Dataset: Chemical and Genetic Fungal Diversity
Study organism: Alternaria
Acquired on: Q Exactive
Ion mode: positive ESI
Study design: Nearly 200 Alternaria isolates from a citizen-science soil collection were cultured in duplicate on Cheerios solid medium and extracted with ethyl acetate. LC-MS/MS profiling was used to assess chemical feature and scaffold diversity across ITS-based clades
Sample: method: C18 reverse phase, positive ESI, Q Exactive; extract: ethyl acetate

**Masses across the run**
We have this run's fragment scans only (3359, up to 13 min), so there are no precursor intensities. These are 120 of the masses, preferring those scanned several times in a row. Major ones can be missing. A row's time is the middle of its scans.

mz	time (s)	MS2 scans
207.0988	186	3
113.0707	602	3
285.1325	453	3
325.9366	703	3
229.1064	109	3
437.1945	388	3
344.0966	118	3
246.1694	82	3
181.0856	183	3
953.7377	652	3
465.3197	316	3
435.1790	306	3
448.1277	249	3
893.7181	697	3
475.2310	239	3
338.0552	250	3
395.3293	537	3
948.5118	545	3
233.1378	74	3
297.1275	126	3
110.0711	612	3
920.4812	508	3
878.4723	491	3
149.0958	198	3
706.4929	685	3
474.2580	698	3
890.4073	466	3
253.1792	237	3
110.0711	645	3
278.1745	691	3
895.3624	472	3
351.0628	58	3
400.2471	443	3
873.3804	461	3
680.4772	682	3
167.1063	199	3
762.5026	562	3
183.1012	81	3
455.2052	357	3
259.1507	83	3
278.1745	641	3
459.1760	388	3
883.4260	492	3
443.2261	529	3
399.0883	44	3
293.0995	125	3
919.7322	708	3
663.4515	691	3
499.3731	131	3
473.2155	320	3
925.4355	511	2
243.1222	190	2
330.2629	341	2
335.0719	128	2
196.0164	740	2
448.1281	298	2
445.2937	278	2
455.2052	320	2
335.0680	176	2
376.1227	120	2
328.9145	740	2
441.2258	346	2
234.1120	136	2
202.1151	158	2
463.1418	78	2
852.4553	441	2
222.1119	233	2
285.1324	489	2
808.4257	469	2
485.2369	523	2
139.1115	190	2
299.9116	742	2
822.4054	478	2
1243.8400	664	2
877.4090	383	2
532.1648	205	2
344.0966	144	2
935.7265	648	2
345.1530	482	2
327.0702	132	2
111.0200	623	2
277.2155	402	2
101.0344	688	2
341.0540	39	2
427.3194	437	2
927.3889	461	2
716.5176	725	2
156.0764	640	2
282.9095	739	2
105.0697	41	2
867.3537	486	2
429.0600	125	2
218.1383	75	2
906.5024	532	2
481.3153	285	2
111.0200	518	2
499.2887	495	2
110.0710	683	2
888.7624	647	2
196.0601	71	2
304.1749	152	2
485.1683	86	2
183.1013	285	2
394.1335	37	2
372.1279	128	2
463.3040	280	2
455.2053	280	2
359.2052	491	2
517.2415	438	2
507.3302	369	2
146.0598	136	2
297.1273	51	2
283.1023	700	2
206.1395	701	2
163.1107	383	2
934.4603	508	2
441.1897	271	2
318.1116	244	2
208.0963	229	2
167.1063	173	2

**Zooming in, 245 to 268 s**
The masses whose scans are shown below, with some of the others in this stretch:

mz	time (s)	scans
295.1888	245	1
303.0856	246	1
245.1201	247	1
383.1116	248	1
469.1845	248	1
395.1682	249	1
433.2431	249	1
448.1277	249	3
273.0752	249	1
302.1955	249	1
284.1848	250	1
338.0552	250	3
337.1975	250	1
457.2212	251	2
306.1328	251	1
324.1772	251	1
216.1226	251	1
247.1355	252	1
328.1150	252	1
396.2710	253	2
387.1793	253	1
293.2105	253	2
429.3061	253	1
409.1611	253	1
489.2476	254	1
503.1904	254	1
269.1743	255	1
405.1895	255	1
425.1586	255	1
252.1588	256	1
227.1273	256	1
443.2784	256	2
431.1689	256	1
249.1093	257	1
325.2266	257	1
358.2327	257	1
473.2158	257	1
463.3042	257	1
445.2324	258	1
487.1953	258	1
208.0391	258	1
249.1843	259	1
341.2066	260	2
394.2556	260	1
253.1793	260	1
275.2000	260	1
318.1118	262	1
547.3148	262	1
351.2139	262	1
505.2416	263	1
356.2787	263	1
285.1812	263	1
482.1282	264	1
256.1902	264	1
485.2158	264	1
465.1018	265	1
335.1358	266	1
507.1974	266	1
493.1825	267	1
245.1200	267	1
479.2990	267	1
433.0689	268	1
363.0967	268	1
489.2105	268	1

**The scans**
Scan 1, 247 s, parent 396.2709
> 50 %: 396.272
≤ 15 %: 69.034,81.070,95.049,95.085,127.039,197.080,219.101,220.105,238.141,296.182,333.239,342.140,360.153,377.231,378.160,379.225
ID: C20H39NNaO5+; most likely C20H39NO5 as [M+Na]+. No structure assigned. This ion alone may not settle the call. (p = 0.88)

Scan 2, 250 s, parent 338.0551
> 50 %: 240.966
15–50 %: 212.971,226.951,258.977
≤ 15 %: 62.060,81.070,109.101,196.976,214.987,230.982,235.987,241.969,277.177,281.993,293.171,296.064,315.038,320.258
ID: Likely inorganic or metal-containing ion. (p = 0.80)

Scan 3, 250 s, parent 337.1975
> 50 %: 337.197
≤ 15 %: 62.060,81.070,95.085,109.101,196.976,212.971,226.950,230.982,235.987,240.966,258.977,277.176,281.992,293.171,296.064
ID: Ion formula probably C15H25N6O3+. A better scan would help confirm this.

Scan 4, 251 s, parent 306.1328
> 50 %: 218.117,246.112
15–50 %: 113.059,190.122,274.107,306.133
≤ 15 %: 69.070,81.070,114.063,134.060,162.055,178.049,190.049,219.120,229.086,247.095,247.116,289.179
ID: C16H20NO5+; most likely C16H19NO5 as [M+H]+. No structure assigned. (p = 0.78)

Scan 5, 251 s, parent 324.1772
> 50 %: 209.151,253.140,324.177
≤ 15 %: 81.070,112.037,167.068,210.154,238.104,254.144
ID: C15H27NNaO5+; most likely C15H27NO5 as [M+Na]+. No structure assigned. (p = 0.84).
Candidates for C15H27NO5 [M+Na]+, with the chance of each:
  CC(NC(=O)C(C)C1CCC(CC(O)C(C)C)O1)C(=O)O (in silico): 6%
  CCC(O)C(C)C1CCC(C(C)C(=O)NC(C)C(=O)O)O1 (in silico): 5%
  none of these: 89%

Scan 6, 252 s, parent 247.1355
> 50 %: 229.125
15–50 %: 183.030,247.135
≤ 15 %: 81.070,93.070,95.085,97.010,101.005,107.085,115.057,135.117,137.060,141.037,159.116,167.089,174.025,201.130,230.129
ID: Ion formula probably C12H23O3S+. (p = 0.79)

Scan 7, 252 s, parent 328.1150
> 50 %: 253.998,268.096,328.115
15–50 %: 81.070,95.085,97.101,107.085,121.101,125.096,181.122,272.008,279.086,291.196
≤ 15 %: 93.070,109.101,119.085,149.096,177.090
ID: Comes out with scan 4, and together they fit one molecule, C16H19NO5, as [M+H]+ there and [M+Na]+ here. The ion is then C16H19NNaO5+.

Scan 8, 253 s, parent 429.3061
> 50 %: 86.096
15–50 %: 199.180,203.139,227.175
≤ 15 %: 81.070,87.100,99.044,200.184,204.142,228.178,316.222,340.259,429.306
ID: Assigned ions: 227.175 C12H23N2O2+, 199.180 C11H23N2O+, 86.096 C5H12N+. C21H41N4O5+; most likely C21H40N4O5 as [M+H]+. No structure assigned. (p = 0.99) Class: Polypeptides.

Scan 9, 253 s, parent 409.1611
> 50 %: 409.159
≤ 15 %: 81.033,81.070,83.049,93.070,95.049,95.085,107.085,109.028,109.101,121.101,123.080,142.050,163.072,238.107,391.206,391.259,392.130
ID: C22H26NaO6+; most likely C22H26O6 as [M+Na]+. No structure assigned. This ion alone may not settle the call. (p = 0.86)

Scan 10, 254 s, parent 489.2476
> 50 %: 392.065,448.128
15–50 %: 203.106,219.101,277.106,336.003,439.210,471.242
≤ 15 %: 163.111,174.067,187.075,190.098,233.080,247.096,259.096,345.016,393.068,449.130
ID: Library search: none. Formula: undetermined. Fragments with one fitting formula: 163.111 C11H15O+.

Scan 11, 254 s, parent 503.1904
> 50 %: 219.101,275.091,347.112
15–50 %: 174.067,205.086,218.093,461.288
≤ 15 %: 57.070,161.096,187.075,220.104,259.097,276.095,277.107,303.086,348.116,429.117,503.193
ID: Ion formula probably C26H31O10+. (p = 0.65)

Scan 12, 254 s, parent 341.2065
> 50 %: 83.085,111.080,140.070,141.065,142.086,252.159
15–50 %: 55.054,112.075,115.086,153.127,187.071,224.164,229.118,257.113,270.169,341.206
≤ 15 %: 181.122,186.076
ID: Ion formula probably C20H30NaO3+. May be an in-source fragment. Much of the strong signal is not assigned to this ion.

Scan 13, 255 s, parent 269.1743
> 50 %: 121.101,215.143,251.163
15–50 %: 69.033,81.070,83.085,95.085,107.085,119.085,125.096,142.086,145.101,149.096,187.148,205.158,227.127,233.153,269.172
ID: C15H25O4+; most likely C15H24O4 as [M+H]+. No structure assigned. (p = 0.86)

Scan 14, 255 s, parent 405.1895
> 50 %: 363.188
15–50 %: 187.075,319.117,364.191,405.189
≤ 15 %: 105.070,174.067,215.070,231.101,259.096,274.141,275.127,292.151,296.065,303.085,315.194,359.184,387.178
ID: C22H29O7+; most likely C22H28O7 as [M+H]+. No structure assigned.

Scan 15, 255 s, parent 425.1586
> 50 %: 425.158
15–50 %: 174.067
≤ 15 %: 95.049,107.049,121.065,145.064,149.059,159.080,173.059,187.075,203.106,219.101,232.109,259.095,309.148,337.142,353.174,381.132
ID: Assigned product ions: 353.174 C22H25O4+, 149.059 C9H9O2+, 145.064 C10H9O+, 121.065 C8H9O+. C24H25O7+; most likely C24H24O7 as [M+H]+. No structure assigned. (p = 0.77)

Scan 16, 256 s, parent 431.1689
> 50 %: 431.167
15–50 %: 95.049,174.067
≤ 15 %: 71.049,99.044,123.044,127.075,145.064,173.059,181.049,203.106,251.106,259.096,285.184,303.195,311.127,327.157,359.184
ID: Ion formula probably C23H27O8+. (p = 0.79)

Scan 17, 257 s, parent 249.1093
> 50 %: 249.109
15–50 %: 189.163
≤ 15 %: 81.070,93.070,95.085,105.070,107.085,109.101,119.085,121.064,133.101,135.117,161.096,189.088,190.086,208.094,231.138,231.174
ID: C12H18NaO4+; most likely C12H18O4 as [M+Na]+. No structure assigned. This ion alone may not settle the call. (p = 0.90)

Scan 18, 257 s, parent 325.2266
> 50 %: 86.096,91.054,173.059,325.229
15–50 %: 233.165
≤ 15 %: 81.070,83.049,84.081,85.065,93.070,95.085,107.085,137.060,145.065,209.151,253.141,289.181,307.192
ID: Likely Denatonium, CC[N+](CC)(CC(=O)Nc1c(C)cccc1C)Cc1ccccc1 (C21H29N2O, [M]+). (p = 0.82). Class: Carboxylic acids and derivatives. A better scan would help confirm this.
Candidates for C21H29N2O [M]+, with the chance of each:
  Denatonium, CC[N+](CC)(CC(=O)Nc1c(C)cccc1C)Cc1ccccc1: 82%
  none of these: 18%

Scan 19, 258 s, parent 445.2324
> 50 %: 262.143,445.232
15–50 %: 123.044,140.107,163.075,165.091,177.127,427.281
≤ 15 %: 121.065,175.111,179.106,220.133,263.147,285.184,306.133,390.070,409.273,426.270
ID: Assigned product ions: 262.143 C15H20NO3+, 177.127 C12H17O+, 165.091 C10H13O2+, 163.075 C10H11O2+, 140.107 C8H14NO+, 123.044 C7H7O2+. Ion formula probably C24H33N2O6+. (p = 0.60)

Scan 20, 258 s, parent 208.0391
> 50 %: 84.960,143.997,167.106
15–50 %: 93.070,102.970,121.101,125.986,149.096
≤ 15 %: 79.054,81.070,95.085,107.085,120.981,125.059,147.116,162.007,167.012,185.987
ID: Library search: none. Formula: undetermined.

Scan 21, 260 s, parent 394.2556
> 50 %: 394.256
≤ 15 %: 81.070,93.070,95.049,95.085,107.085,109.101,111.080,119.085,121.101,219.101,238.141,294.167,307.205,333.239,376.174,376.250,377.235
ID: C20H37NNaO5+; most likely C20H37NO5 as [M+Na]+. No structure assigned. A better scan would help confirm this. (p = 0.78)

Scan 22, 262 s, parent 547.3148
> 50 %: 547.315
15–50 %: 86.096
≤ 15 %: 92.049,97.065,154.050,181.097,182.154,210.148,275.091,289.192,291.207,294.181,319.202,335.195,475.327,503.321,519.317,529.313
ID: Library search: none. Formula: undetermined. Fragments with one fitting formula: 154.050 C7H8NO3+, 97.065 C6H9O+, 92.049 C6H6N+, 86.096 C5H12N+. Often a marker: 86.096 (leucine or isoleucine immonium); isomers are possible.

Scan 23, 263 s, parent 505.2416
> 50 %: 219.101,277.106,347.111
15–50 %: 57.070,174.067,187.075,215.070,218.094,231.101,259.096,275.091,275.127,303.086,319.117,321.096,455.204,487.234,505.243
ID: Fragment formulas: 455.204 C26H31O7+, 347.111 C18H19O7+, 303.086 C16H15O6+, 277.106 C15H17O5+, 259.096 C15H15O4+, 219.101 C13H15O3+. C27H37O9+; most likely C27H36O9 as [M+H]+. No structure assigned. (p = 0.84)

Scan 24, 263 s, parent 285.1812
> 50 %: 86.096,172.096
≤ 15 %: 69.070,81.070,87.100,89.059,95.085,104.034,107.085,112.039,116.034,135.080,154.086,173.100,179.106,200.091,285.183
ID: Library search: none. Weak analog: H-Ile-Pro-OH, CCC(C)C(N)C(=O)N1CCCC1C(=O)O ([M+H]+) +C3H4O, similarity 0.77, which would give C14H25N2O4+. Formula: undetermined. Fragments with one fitting formula: 172.096 C8H14NO3+, 135.080 C9H11O+, 116.034 C4H6NO3+, 104.034 C3H6NO3+, 86.096 C5H12N+. Often a marker: 86.096 (leucine or isoleucine immonium); isomers are possible.

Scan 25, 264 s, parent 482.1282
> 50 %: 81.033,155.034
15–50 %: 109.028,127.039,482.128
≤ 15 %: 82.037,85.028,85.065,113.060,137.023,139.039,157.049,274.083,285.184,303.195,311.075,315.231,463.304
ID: Ion formula probably C21H24NO12+. (p = 0.53).
Candidates for C21H20O12 [M+NH4]+, with the chance of each:
  O=C(OC1CC(O)(C(=O)O)CC(OC(=O)c2ccc(O)c(O)c2)C1O)c1ccc(O)c(O)c1: 10%
  O=C(OC1CC(O)(C(=O)O)CC(O)C1OC(=O)c1ccc(O)c(O)c1)c1ccc(O)c(O)c1: 6%
  none of these: 84%

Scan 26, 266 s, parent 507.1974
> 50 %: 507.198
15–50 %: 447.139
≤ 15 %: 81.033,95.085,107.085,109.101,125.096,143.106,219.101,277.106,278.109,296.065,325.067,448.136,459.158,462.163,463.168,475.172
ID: C27H32NaO8+; most likely C27H32O8 as [M+Na]+. No structure assigned. (p = 0.78)

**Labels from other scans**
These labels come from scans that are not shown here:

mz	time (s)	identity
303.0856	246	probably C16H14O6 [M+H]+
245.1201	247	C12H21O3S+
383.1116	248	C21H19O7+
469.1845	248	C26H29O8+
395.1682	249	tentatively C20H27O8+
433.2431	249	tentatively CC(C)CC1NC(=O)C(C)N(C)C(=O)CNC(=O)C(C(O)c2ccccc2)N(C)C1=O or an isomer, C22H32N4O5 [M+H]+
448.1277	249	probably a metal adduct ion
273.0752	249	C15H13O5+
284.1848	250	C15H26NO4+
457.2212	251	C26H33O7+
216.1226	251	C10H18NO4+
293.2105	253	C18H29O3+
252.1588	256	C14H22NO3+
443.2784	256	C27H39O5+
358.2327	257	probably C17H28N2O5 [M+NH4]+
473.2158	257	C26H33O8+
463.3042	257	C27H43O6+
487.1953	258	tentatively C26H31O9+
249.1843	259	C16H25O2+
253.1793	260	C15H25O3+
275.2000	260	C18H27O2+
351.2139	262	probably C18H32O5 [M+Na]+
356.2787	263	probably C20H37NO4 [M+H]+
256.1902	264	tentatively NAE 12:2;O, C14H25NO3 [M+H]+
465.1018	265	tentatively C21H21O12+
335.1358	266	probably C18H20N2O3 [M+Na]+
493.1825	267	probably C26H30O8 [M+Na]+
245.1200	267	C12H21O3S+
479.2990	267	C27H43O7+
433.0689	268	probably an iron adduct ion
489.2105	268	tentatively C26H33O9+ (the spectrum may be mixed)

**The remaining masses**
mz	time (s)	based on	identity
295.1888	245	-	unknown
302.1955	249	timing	probably [M+H]+ of the molecule that gives 324.1772 (C15H27NO5)
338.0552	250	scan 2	probably an inorganic or metal-containing ion
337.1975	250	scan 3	tentatively C15H25N6O3+
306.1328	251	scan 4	probably C16H19NO5 [M+H]+
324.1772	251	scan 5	probably C15H27NO5 [M+Na]+
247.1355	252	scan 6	tentatively C12H23O3S+
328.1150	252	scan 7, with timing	probably [M+Na]+ of the molecule that gives 306.1328 (C16H19NO5)
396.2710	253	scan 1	probably C20H39NO5 [M+Na]+
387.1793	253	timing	probably [M+H-H2O]+ of the molecule that gives 405.1895 (C22H28O7)
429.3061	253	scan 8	probably C21H40N4O5 [M+H]+
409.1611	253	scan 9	probably C22H26O6 [M+Na]+
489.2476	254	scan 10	unknown
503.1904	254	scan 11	tentatively C26H31O10+
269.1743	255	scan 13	probably C15H24O4 [M+H]+
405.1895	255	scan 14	probably C22H28O7 [M+H]+
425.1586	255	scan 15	probably C24H24O7 [M+H]+
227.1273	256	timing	probably [M+H]+ of the molecule that gives 249.1093 (C12H18O4)
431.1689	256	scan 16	tentatively C23H27O8+
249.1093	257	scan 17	probably C12H18O4 [M+Na]+
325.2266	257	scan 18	likely Denatonium, C21H29N2O [M]+, usually a lab contaminant
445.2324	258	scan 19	tentatively C24H33N2O6+
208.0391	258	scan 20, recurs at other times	unknown (perhaps background, or a peak's tail)
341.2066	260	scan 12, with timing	tentatively C20H30NaO3+ (the spectrum may be mixed), though it may just be [M+H]+ of the molecule that gives 358.2327 (C17H28N2O5)
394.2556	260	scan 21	probably C20H37NO5 [M+Na]+
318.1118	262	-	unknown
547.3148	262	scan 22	unknown
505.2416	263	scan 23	probably C27H36O9 [M+H]+
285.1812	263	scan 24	unknown
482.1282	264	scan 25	tentatively C21H24NO12+
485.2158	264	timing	probably [M+H]+ of the molecule that gives 507.1974 (C27H32O8)
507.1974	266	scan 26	probably C27H32O8 [M+Na]+
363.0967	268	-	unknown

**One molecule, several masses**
- At 251 s, 2 masses probably come from one molecule, C16H19NO5: 306.1328 [M+H]+ and 328.1150 [M+Na]+.
- At 251 s, 2 masses probably come from one molecule, C15H27NO5: 324.1772 [M+Na]+ and 302.1955 [M+H]+.
- At 255 s, 2 masses probably come from one molecule, C22H28O7: 405.1895 [M+H]+ and 387.1793 [M+H-H2O]+.
- At 257 s, 2 masses probably come from one molecule, C12H18O4: 249.1093 [M+Na]+ and 227.1273 [M+H]+.
- At 266 s, 2 masses probably come from one molecule, C27H32O8: 507.1974 [M+Na]+ and 485.2158 [M+H]+.